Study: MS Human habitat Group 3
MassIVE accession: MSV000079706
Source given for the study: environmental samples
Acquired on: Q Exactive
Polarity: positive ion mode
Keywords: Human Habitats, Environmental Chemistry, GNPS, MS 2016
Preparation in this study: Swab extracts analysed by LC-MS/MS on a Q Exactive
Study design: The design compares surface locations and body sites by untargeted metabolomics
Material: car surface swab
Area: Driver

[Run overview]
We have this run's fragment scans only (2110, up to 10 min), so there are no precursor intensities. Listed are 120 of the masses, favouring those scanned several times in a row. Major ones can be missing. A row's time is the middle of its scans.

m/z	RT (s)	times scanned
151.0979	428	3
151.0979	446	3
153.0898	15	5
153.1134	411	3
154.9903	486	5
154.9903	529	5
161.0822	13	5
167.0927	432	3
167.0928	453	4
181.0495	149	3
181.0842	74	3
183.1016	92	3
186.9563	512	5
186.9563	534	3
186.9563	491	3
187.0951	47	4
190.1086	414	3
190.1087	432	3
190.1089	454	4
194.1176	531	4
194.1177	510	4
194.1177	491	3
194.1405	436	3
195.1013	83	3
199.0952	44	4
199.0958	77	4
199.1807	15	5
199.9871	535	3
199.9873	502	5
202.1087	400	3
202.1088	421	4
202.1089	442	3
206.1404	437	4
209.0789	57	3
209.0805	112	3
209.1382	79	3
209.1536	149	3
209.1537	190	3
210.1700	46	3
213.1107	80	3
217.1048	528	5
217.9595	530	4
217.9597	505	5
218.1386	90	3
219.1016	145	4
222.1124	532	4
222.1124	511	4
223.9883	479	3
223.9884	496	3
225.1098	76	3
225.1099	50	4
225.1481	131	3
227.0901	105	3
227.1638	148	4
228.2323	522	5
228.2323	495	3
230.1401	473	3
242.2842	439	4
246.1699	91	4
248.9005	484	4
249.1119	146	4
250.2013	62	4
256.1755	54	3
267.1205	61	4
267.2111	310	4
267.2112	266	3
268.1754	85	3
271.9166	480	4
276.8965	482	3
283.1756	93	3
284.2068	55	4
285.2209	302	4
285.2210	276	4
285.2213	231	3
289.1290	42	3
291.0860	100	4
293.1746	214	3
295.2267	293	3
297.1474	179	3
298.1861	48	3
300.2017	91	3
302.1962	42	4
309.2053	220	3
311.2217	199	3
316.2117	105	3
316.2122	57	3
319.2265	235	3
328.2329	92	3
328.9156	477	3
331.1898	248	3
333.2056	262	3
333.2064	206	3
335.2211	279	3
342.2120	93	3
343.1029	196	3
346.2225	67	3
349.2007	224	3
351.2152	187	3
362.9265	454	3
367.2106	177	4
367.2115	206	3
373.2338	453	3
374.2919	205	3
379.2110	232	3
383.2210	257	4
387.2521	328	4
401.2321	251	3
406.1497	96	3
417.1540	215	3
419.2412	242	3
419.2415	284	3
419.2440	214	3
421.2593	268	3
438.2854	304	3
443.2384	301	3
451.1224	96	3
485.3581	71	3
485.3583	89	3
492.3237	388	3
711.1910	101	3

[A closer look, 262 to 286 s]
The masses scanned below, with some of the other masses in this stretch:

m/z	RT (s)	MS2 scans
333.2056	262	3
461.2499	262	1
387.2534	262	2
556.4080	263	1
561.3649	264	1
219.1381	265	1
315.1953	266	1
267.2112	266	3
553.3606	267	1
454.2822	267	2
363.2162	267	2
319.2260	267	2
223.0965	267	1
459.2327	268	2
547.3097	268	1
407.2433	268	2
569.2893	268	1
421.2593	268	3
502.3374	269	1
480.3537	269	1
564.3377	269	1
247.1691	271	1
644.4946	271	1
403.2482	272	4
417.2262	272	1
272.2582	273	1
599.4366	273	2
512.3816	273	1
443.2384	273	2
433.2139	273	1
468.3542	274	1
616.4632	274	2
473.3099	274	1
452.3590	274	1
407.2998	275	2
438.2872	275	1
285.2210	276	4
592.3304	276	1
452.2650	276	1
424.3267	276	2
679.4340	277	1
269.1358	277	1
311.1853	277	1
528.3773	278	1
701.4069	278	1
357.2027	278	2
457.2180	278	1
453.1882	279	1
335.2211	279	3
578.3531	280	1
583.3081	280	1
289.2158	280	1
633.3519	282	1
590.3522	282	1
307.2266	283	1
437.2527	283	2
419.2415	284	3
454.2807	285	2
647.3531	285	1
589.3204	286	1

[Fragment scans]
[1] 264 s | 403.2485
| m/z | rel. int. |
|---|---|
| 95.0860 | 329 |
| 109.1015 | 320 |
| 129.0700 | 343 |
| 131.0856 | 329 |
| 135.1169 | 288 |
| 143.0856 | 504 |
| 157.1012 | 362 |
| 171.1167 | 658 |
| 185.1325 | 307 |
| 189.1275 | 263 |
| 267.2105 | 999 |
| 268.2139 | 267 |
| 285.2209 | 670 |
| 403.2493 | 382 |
The ion is C24H35O5+.
Annotated peaks: 95.0860 C7H11+ | 109.1015 C8H13+ | 129.0700 C10H9+ | 131.0856 C10H11+ | 135.1169 C10H15+ | 143.0856 C11H11+ | 157.1012 C12H13+ | 171.1167 C13H15+ | 185.1325 C14H17+ | 189.1275 C13H17O+ | 267.2105 C20H27+ loss of C4H8O5 | 285.2209 C20H29O+ loss of C4H6O4 | 403.2493 precursor

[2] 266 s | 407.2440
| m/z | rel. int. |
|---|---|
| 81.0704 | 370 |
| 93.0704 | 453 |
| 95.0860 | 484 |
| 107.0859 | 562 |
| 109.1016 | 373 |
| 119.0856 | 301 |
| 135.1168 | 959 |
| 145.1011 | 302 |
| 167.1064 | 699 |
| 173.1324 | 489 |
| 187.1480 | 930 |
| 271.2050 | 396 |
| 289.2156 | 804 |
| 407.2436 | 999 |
Best ion formula, uncertain: C23H35O6+.
Annotated peaks: 81.0704 C6H9+ | 93.0704 C7H9+ | 95.0860 C7H11+ | 107.0859 C8H11+ | 109.1016 C8H13+ | 119.0856 C9H11+ | 135.1168 C10H15+ | 145.1011 C11H13+ | 167.1064 C10H15O2+ | 173.1324 C13H17+ | 187.1480 C14H19+ | 271.2050 C19H27O+ loss of C4H8O5 | 289.2156 C19H29O2+ loss of C4H6O4 | 407.2436 precursor

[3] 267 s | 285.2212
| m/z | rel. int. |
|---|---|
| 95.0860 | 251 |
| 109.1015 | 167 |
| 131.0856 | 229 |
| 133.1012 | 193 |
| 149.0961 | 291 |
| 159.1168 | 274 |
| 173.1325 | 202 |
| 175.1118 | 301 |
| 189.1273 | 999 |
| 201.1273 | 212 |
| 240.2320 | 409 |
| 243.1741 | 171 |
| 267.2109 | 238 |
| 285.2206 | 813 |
The ion is C20H29O+.
Annotated peaks: 95.0860 C7H11+ loss of C13H18O | 109.1015 C8H13+ loss of C12H16O | 131.0856 C10H11+ loss of C10H18O | 133.1012 C10H13+ loss of C10H16O | 149.0961 C10H13O+ loss of C10H16 | 159.1168 C12H15+ loss of C8H14O | 173.1325 C13H17+ loss of C7H12O | 175.1118 C12H15O+ loss of C8H14 | 189.1273 C13H17O+ loss of C7H12 | 201.1273 C14H17O+ loss of C6H12 | 243.1741 C17H23O+ loss of C3H6 | 267.2109 C20H27+ loss of H2O | 285.2206 precursor

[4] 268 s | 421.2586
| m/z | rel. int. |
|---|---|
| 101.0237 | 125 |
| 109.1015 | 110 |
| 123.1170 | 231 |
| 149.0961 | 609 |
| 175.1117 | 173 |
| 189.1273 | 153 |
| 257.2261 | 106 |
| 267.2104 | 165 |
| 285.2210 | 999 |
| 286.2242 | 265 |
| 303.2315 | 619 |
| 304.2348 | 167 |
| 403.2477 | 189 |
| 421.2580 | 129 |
Best ion formula, uncertain: C24H37O6+.
Annotated peaks: 101.0237 C4H5O3+ | 109.1015 C8H13+ | 123.1170 C9H15+ | 149.0961 C10H13O+ | 175.1117 C12H15O+ | 189.1273 C13H17O+ | 257.2261 C19H29+ loss of C5H8O6 | 267.2104 C20H27+ loss of C4H10O6 | 285.2210 C20H29O+ loss of C4H8O5 | 303.2315 C20H31O2+ loss of C4H6O4 | 403.2477 C24H35O5+ loss of H2O | 421.2580 precursor

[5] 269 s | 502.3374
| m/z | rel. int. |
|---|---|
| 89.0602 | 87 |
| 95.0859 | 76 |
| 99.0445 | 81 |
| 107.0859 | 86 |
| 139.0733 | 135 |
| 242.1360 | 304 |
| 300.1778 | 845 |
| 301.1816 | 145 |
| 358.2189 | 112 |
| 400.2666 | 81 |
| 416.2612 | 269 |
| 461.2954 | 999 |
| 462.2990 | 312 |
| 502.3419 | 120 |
Best ion formula, uncertain: C26H48NO8+.

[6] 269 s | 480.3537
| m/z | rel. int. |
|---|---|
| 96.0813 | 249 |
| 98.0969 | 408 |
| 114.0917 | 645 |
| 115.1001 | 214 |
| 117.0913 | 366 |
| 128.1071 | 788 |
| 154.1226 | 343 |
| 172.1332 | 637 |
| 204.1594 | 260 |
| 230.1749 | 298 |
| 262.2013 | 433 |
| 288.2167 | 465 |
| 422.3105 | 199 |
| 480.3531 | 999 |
Candidate ion formulas, none certain: C24H50NO8+, score 0.64. Under C24H50NO8+: peaks explained: 422.3105 C21H44NO7+, 288.2167 C15H30NO4+, 262.2013 C13H28NO4+, 230.1749 C12H24NO3+, 204.1594 C10H22NO3+, 172.1332 C9H18NO2+, 154.1226 C9H16NO+, 117.0913 C6H13O2+.

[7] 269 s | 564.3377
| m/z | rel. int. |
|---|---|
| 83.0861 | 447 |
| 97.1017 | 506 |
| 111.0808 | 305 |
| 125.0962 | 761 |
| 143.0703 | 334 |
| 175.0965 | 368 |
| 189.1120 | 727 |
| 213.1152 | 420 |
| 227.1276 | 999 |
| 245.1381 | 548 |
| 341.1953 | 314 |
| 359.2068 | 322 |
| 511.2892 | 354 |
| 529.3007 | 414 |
The ion is C27H50NO11+.
Annotated peaks: 83.0861 C6H11+ | 97.1017 C7H13+ | 111.0808 C7H11O+ | 125.0962 C8H13O+ | 143.0703 C7H11O3+ | 175.0965 C8H15O4+ | 189.1120 C9H17O4+ | 213.1152 C14H15NO+• | 227.1276 C12H19O4+ | 245.1381 C12H21O5+ | 341.1953 C18H29O6+ | 359.2068 C18H31O7+ | 511.2892 C27H43O9+ loss of 2 H2O + NH3 | 529.3007 C27H45O10+ loss of H2O + NH3

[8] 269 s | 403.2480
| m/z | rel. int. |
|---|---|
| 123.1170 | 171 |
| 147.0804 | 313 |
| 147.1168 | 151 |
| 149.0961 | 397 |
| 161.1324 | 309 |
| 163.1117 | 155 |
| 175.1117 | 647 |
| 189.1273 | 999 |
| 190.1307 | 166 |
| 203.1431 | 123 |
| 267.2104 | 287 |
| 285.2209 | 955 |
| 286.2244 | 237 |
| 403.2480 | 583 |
C24H35O5+; most likely C24H34O5 as [M+H]+. No structure assigned. Likely class: Prenol lipids.
Annotated peaks: 123.1170 C9H15+ | 147.0804 C10H11O+ | 147.1168 C11H15+ | 149.0961 C10H13O+ | 161.1324 C12H17+ | 163.1117 C11H15O+ | 175.1117 C12H15O+ | 189.1273 C13H17O+ | 203.1431 C14H19O+ | 267.2104 C20H27+ loss of C4H8O5 | 285.2209 C20H29O+ loss of C4H6O4 | 403.2480 precursor

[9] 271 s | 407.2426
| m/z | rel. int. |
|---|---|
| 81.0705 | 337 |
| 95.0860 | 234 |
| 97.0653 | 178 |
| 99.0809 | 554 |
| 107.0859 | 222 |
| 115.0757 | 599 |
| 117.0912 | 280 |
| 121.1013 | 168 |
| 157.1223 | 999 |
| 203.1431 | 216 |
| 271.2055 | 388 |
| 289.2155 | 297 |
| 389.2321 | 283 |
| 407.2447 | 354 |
C23H35O6+; most likely C23H34O6 as [M+H]+. No structure assigned.
Annotated peaks: 81.0705 C6H9+ | 95.0860 C7H11+ | 97.0653 C6H9O+ | 99.0809 C6H11O+ | 107.0859 C8H11+ | 115.0757 C6H11O2+ | 117.0912 C6H13O2+ | 121.1013 C9H13+ | 157.1223 C9H17O2+ | 203.1431 C14H19O+ | 271.2055 C19H27O+ loss of C4H8O5 | 289.2155 C19H29O2+ loss of C4H6O4 | 389.2321 C23H33O5+ loss of H2O | 407.2447 precursor

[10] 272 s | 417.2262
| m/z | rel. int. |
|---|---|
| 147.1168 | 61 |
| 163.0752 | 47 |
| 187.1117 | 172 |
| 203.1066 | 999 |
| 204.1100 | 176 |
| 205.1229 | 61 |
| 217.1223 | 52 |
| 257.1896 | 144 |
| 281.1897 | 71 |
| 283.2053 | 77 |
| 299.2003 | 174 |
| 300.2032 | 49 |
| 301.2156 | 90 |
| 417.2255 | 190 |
By mass alone: 147.1168 C11H15+. Candidate ion formulas, none certain: C24H33O6+, score 0.38.

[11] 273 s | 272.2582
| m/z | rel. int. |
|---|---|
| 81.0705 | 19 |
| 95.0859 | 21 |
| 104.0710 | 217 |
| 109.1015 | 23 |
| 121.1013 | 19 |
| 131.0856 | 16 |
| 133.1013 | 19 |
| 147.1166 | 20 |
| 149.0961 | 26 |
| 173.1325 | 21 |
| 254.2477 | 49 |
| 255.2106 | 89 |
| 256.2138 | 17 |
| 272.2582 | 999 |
The ion is C16H34NO2+.
Possible structures (probability): 0.17 2-(Dodecyldimethylammonio)acetate, CCCCCCCCCCCC[N+](C)(C)CC(=O)[O-] as [M+H]+ | 0.05 Dodecyl methacrylate, C=C(C)C(=O)OCCCCCCCCCCCC as [M+NH4]+ | 0.78 none of these
Annotated peaks: 81.0705 C6H9+ | 95.0859 C7H11+ | 104.0710 C4H10NO2+ loss of C12H24 | 109.1015 C8H13+ | 121.1013 C9H13+ | 133.1013 C10H13+ | 147.1166 C11H15+ | 254.2477 C16H32NO+ loss of H2O | 272.2582 precursor

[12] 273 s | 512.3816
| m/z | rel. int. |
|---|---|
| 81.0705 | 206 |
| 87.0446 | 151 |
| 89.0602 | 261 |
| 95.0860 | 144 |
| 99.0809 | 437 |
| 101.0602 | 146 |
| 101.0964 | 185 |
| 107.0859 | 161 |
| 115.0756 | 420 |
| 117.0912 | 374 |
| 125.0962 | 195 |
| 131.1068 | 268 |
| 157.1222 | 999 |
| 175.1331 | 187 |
By mass alone: 157.1222 C9H17O2+, 131.1068 C7H15O2+, 125.0962 C8H13O+, 117.0912 C6H13O2+, 115.0756 C6H11O2+, 107.0859 C8H11+, 101.0964 C6H13O+, 101.0602 C5H9O2+, 99.0809 C6H11O+, 95.0860 C7H11+, 89.0602 C4H9O2+, 87.0446 C4H7O2+, 81.0705 C6H9+. Commonly read as 89.0602 (polyethylene glycol unit), though other structures fit.

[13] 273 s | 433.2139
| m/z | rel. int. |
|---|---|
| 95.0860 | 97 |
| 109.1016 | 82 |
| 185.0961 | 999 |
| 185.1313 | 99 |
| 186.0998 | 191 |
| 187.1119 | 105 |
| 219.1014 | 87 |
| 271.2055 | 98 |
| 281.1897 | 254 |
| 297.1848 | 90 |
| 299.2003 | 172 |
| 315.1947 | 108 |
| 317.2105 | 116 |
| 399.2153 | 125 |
By mass alone: 109.1016 C8H13+, 95.0860 C7H11+. Candidate ion formulas, none certain: C24H34O5P+, score 0.27.

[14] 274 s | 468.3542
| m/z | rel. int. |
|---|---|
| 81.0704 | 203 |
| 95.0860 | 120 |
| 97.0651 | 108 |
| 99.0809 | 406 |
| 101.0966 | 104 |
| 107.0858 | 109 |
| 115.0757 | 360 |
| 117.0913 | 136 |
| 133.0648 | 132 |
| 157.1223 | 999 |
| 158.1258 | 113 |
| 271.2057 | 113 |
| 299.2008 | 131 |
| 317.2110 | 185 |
By mass alone: 157.1223 C9H17O2+, 117.0913 C6H13O2+, 115.0757 C6H11O2+, 107.0858 C8H11+, 101.0966 C6H13O+, 99.0809 C6H11O+, 97.0651 C6H9O+, 95.0860 C7H11+, 81.0704 C6H9+. Candidate ion formulas, none certain: C23H50NO8+, score 0.15.

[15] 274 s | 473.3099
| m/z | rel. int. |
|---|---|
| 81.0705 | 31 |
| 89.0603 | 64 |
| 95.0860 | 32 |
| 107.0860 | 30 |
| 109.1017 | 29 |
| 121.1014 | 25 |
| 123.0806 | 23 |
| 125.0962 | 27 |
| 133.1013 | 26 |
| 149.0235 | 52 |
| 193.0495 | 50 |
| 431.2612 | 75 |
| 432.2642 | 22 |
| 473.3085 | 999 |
By mass alone: 133.1013 C10H13+, 125.0962 C8H13O+, 123.0806 C8H11O+, 121.1014 C9H13+, 109.1017 C8H13+, 107.0860 C8H11+, 95.0860 C7H11+, 89.0603 C4H9O2+, 81.0705 C6H9+. Commonly read as 89.0603 (polyethylene glycol unit), though other structures fit.

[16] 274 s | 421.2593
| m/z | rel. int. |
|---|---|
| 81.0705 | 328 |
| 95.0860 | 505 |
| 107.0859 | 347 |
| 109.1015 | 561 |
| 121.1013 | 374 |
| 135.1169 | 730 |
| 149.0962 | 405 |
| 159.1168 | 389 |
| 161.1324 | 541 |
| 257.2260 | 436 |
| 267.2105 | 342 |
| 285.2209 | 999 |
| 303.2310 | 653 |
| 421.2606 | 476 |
The ion is C24H37O6+.
Annotated peaks: 81.0705 C6H9+ | 95.0860 C7H11+ | 107.0859 C8H11+ | 109.1015 C8H13+ | 121.1013 C9H13+ | 135.1169 C10H15+ | 149.0962 C10H13O+ | 159.1168 C12H15+ | 161.1324 C12H17+ | 257.2260 C19H29+ loss of C5H8O6 | 267.2105 C20H27+ loss of C4H10O6 | 285.2209 C20H29O+ loss of C4H8O5 | 303.2310 C20H31O2+ loss of C4H6O4 | 421.2606 precursor

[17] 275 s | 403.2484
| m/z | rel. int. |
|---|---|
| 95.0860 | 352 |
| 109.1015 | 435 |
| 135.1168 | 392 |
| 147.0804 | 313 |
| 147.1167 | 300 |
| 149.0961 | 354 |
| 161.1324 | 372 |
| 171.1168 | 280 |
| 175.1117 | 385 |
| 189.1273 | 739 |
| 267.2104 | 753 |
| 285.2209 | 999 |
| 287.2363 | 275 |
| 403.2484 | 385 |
The ion is C24H35O5+.
Annotated peaks: 95.0860 C7H11+ | 109.1015 C8H13+ | 135.1168 C10H15+ | 147.0804 C10H11O+ | 147.1167 C11H15+ | 149.0961 C10H13O+ | 161.1324 C12H17+ | 171.1168 C13H15+ | 175.1117 C12H15O+ | 189.1273 C13H17O+ | 267.2104 C20H27+ loss of C4H8O5 | 285.2209 C20H29O+ loss of C4H6O4 | 287.2363 C20H31O+ loss of C4H4O4 | 403.2484 precursor

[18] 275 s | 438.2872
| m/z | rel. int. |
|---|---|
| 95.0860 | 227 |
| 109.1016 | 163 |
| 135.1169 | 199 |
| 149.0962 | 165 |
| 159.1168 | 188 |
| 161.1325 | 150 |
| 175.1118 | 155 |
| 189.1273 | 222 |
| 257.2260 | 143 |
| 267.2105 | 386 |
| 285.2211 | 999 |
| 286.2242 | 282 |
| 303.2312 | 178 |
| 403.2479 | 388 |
C24H40NO6+; most likely C24H36O6 as [M+NH4]+. No structure assigned.
Annotated peaks: 95.0860 C7H11+ | 109.1016 C8H13+ | 135.1169 C10H15+ | 149.0962 C10H13O+ | 159.1168 C12H15+ | 161.1325 C12H17+ | 175.1118 C12H15O+ | 189.1273 C13H17O+ | 257.2260 C19H29+ loss of C5H11NO6 | 285.2211 C20H29O+ loss of C4H11NO5 | 303.2312 C20H31O2+ loss of C4H9NO4 | 403.2479 C24H35O5+ loss of H2O + NH3

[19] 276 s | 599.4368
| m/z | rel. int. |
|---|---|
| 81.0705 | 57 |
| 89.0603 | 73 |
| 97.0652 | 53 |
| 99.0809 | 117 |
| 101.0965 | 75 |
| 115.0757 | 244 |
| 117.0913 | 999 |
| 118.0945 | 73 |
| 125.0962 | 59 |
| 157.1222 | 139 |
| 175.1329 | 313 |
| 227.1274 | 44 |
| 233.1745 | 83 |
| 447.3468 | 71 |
PPG (10), CC(O)COC(C)COC(C)COC(C)COC(C)COC(C)COC(C)COC(C)COC(C)COC(C)CO or a close isomer (C30H62O11, [M+H]+).
Possible structures for C30H62O11 [M+H]+ (probability): 0.49 PPG (10), CC(O)COC(C)COC(C)COC(C)COC(C)COC(C)COC(C)COC(C)COC(C)COC(C)CO | 0.09 CC(O)COC(C)COC(C)COC(C)COC(C)COCC(C)OCC(C)OCC(C)OCC(C)OCC(C)O | 0.42 none of these
Annotated peaks: 81.0705 C6H9+ | 89.0603 C4H9O2+ | 97.0652 C6H9O+ | 99.0809 C6H11O+ | 101.0965 C6H13O+ | 115.0757 C6H11O2+ | 117.0913 C6H13O2+ | 125.0962 C8H13O+ | 157.1222 C9H17O2+ | 175.1329 C9H19O3+ | 227.1274 C12H19O4+ | 233.1745 C12H25O4+

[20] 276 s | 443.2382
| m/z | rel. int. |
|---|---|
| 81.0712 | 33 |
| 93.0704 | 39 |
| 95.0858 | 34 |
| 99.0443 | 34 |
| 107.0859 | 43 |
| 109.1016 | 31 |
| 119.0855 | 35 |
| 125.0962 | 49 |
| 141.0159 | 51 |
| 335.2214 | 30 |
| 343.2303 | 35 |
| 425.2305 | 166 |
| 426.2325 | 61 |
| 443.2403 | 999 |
By mass alone: 125.0962 C8H13O+, 119.0855 C9H11+, 109.1016 C8H13+, 107.0859 C8H11+, 99.0443 C5H7O2+, 95.0858 C7H11+, 93.0704 C7H9+.

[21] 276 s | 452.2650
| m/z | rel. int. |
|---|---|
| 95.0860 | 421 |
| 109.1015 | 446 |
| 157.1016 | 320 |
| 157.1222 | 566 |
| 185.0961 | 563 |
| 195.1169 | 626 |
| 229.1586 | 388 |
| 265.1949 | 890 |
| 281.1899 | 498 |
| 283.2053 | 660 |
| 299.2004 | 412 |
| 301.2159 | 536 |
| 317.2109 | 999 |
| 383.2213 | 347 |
Best ion formula, uncertain: C24H38NO7+.
Possible structures for C24H34O7 [M+NH4]+ (probability): 0.06 CC(=O)OC1CC2C(C)(C)CCCC2(C)C2CCC3C(=O)OC4OC(OC(C)=O)C12C43 | 0.04 CC(=O)OC1OC2OC(=O)CC2(OC(C)=O)C1C1C2CCC3C(C)(C)CCCC3(C)C21 | 0.90 none of these
Annotated peaks: 95.0860 C7H11+ | 109.1015 C8H13+ | 157.1016 C12H13+ | 157.1222 C9H17O2+ | 185.0961 C13H13O+ | 195.1169 C15H15+ | 229.1586 C16H21O+ | 283.2053 C20H27O+ loss of C4H11NO6 | 299.2004 C20H27O2+ loss of C4H11NO5 | 301.2159 C20H29O2+ loss of C4H9NO5 | 317.2109 C20H29O3+ loss of C4H9NO4

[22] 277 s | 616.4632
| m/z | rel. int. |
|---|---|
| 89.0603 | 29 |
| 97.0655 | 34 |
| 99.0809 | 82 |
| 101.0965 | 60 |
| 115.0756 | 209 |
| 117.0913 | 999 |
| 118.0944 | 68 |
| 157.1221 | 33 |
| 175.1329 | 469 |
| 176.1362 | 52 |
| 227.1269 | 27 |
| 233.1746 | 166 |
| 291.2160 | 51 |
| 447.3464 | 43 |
Elutes with scan 19, and the two masses fit one molecule, C30H62O11, as [M+H]+ there and [M+NH4]+ here. PPG (10), CC(O)COC(C)COC(C)COC(C)COC(C)COC(C)COC(C)COC(C)COC(C)COC(C)CO or a close isomer (C30H62O11, [M+NH4]+).
Possible structures for C30H62O11 [M+NH4]+ (probability): 0.47 PPG (10), CC(O)COC(C)COC(C)COC(C)COC(C)COC(C)COC(C)COC(C)COC(C)COC(C)CO | 0.10 CC(O)COC(C)COC(C)COC(C)COC(C)COCC(C)OCC(C)OCC(C)OCC(C)OCC(C)O | 0.43 none of these
Annotated peaks: 99.0809 C6H11O+ | 101.0965 C6H13O+ | 115.0756 C6H11O2+ | 117.0913 C6H13O2+ | 175.1329 C9H19O3+ | 233.1746 C12H25O4+ | 291.2160 C15H31O5+

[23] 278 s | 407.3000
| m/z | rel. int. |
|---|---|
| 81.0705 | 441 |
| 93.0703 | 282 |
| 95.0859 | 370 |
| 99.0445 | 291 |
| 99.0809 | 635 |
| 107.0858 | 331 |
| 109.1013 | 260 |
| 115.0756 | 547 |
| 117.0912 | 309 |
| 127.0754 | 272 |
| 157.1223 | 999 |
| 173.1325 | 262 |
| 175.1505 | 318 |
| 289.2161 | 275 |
C21H43O7+; most likely C21H42O7 as [M+H]+. No structure assigned.
Possible structures for C21H42O7 [M+H]+ (probability): 0.46 C=CCOCC(C)OCC(C)OCC(C)OCC(C)OCC(C)OCC(C)O | 0.54 none of these
Annotated peaks: 81.0705 C6H9+ | 93.0703 C7H9+ | 95.0859 C7H11+ | 99.0445 C5H7O2+ | 99.0809 C6H11O+ | 107.0858 C8H11+ | 109.1013 C8H13+ | 115.0756 C6H11O2+ | 117.0912 C6H13O2+ | 127.0754 C7H11O2+ | 157.1223 C9H17O2+ | 173.1325 C13H17+ | 289.2161 C19H29O2+

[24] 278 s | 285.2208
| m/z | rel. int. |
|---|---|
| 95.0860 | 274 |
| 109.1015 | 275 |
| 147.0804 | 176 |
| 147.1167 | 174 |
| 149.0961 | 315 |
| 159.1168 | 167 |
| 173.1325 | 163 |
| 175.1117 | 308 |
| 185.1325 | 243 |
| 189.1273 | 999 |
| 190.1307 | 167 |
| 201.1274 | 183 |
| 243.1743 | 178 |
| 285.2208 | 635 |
The ion is C20H29O+.
Annotated peaks: 95.0860 C7H11+ loss of C13H18O | 109.1015 C8H13+ loss of C12H16O | 147.0804 C10H11O+ loss of C10H18 | 147.1167 C11H15+ loss of C9H14O | 149.0961 C10H13O+ loss of C10H16 | 159.1168 C12H15+ loss of C8H14O | 173.1325 C13H17+ loss of C7H12O | 175.1117 C12H15O+ loss of C8H14 | 185.1325 C14H17+ loss of C6H12O | 189.1273 C13H17O+ loss of C7H12 | 201.1274 C14H17O+ loss of C6H12 | 243.1743 C17H23O+ loss of C3H6 | 285.2208 precursor

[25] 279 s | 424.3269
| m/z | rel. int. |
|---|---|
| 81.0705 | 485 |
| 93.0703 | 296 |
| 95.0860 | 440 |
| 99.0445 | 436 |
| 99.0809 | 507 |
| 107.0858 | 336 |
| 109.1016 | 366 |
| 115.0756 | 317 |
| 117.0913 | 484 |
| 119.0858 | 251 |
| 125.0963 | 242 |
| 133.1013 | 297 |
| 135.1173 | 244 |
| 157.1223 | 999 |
Elutes with scan 23, and together they fit one molecule, C21H42O7, as [M+H]+ there and [M+NH4]+ here. The ion is then C21H46NO7+.
Possible structures for C21H42O7 [M+NH4]+ (probability): 0.41 C=CCOCC(C)OCC(C)OCC(C)OCC(C)OCC(C)OCC(C)O | 0.59 none of these
Annotated peaks: 81.0705 C6H9+ | 93.0703 C7H9+ | 95.0860 C7H11+ | 99.0445 C5H7O2+ | 99.0809 C6H11O+ | 107.0858 C8H11+ | 109.1016 C8H13+ | 115.0756 C6H11O2+ | 117.0913 C6H13O2+ | 119.0858 C9H11+ | 125.0963 C8H13O+ | 133.1013 C10H13+ | 135.1173 C10H15+ | 157.1223 C9H17O2+

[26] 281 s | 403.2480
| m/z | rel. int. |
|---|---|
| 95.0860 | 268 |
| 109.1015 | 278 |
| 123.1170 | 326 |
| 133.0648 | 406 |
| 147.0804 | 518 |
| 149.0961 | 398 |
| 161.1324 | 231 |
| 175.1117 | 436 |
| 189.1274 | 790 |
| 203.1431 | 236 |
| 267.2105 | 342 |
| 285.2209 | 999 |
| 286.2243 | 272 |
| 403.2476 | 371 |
The ion is C24H35O5+.
Annotated peaks: 95.0860 C7H11+ | 109.1015 C8H13+ | 123.1170 C9H15+ | 133.0648 C9H9O+ | 147.0804 C10H11O+ | 149.0961 C10H13O+ | 161.1324 C12H17+ | 175.1117 C12H15O+ | 189.1274 C13H17O+ | 203.1431 C14H19O+ | 267.2105 C20H27+ loss of C4H8O5 | 285.2209 C20H29O+ loss of C4H6O4 | 403.2476 precursor

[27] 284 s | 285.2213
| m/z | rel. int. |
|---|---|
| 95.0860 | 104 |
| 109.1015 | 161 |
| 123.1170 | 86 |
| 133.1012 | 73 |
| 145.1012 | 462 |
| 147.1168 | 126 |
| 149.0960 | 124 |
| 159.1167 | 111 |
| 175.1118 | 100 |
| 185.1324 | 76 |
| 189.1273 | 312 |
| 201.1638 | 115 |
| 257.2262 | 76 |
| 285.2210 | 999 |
The ion is C20H29O+.
Annotated peaks: 95.0860 C7H11+ loss of C13H18O | 109.1015 C8H13+ loss of C12H16O | 123.1170 C9H15+ loss of C11H14O | 133.1012 C10H13+ loss of C10H16O | 145.1012 C11H13+ loss of C9H16O | 147.1168 C11H15+ loss of C9H14O | 149.0960 C10H13O+ loss of C10H16 | 159.1167 C12H15+ loss of C8H14O | 175.1118 C12H15O+ loss of C8H14 | 185.1324 C14H17+ loss of C6H12O | 189.1273 C13H17O+ loss of C7H12 | 201.1638 C15H21+ loss of C5H8O | 257.2262 C19H29+ loss of CO | 285.2210 precursor

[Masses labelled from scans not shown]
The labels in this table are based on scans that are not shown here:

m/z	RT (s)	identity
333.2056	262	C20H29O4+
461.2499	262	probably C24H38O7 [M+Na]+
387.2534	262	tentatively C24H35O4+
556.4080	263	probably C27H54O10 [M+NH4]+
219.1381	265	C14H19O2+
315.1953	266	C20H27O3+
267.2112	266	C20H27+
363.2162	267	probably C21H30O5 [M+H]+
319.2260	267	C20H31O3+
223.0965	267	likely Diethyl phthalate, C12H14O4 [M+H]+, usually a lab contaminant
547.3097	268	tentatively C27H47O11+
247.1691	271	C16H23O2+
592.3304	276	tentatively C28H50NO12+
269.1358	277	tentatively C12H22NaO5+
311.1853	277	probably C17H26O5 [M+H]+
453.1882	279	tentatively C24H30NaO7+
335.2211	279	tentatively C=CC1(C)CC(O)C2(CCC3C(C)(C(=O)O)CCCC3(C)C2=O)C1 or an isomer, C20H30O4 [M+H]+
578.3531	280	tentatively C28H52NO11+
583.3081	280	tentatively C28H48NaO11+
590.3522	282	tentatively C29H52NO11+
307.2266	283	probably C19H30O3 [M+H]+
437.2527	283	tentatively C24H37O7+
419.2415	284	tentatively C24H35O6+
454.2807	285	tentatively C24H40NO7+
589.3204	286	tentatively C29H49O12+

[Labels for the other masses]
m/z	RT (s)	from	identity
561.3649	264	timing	probably [M+Na]+ of the molecule that gives 556.4080 (C27H54O10)
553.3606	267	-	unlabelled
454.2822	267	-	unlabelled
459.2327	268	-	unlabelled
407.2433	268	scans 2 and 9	probably C23H34O6 [M+H]+
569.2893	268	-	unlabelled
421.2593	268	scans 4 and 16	tentatively C24H37O6+
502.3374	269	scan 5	tentatively C26H48NO8+
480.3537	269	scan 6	unlabelled
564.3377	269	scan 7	C27H50NO11+
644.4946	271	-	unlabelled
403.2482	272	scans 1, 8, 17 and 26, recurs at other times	probably C24H34O5 [M+H]+ (perhaps background, or a peak's tail)
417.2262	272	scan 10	unlabelled
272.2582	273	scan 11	C16H34NO2+
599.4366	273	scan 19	PPG (10) or an isomer, C30H62O11 [M+H]+, usually a lab contaminant
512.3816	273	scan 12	unlabelled
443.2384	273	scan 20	unlabelled
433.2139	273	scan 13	unlabelled
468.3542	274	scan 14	unlabelled
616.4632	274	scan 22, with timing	probably [M+NH4]+ of the molecule that gives 599.4366 (PPG (10) or an isomer), usually a lab contaminant
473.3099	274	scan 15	unlabelled
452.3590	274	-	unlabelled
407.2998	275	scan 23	probably C21H42O7 [M+H]+
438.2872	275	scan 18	probably C24H36O6 [M+NH4]+
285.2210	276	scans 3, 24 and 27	C20H29O+
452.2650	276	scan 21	tentatively C24H38NO7+
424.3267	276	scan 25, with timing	probably [M+NH4]+ of the molecule that gives 407.2998 (C21H42O7)
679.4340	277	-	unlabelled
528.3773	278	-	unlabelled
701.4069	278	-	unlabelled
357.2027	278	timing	probably [M+Na]+ of the molecule that gives 335.2211 (C20H30O4)
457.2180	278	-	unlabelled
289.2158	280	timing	probably [M+H-H2O]+ of the molecule that gives 307.2266 (C19H30O3)
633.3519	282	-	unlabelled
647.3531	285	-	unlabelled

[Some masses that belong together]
- At 263 s, 2 masses probably come from one molecule, C27H54O10: 556.4080 [M+NH4]+ and 561.3649 [M+Na]+.
- At 273 s, 2 masses probably come from one molecule, PPG (10) or an isomer (C30H62O11), usually a lab contaminant: 599.4366 [M+H]+ and 616.4632 [M+NH4]+.
- At 275 s, 2 masses probably come from one molecule, C21H42O7: 407.2998 [M+H]+ and 424.3267 [M+NH4]+.
- At 279 s, 2 masses probably come from one molecule, tentatively C=CC1(C)CC(O)C2(CCC3C(C)(C(=O)O)CCCC3(C)C2=O)C1 or an isomer (C20H30O4): 335.2211 [M+H]+ and 357.2027 [M+Na]+.
- At 283 s, 2 masses probably come from one molecule, C19H30O3: 307.2266 [M+H]+ and 289.2158 [M+H-H2O]+.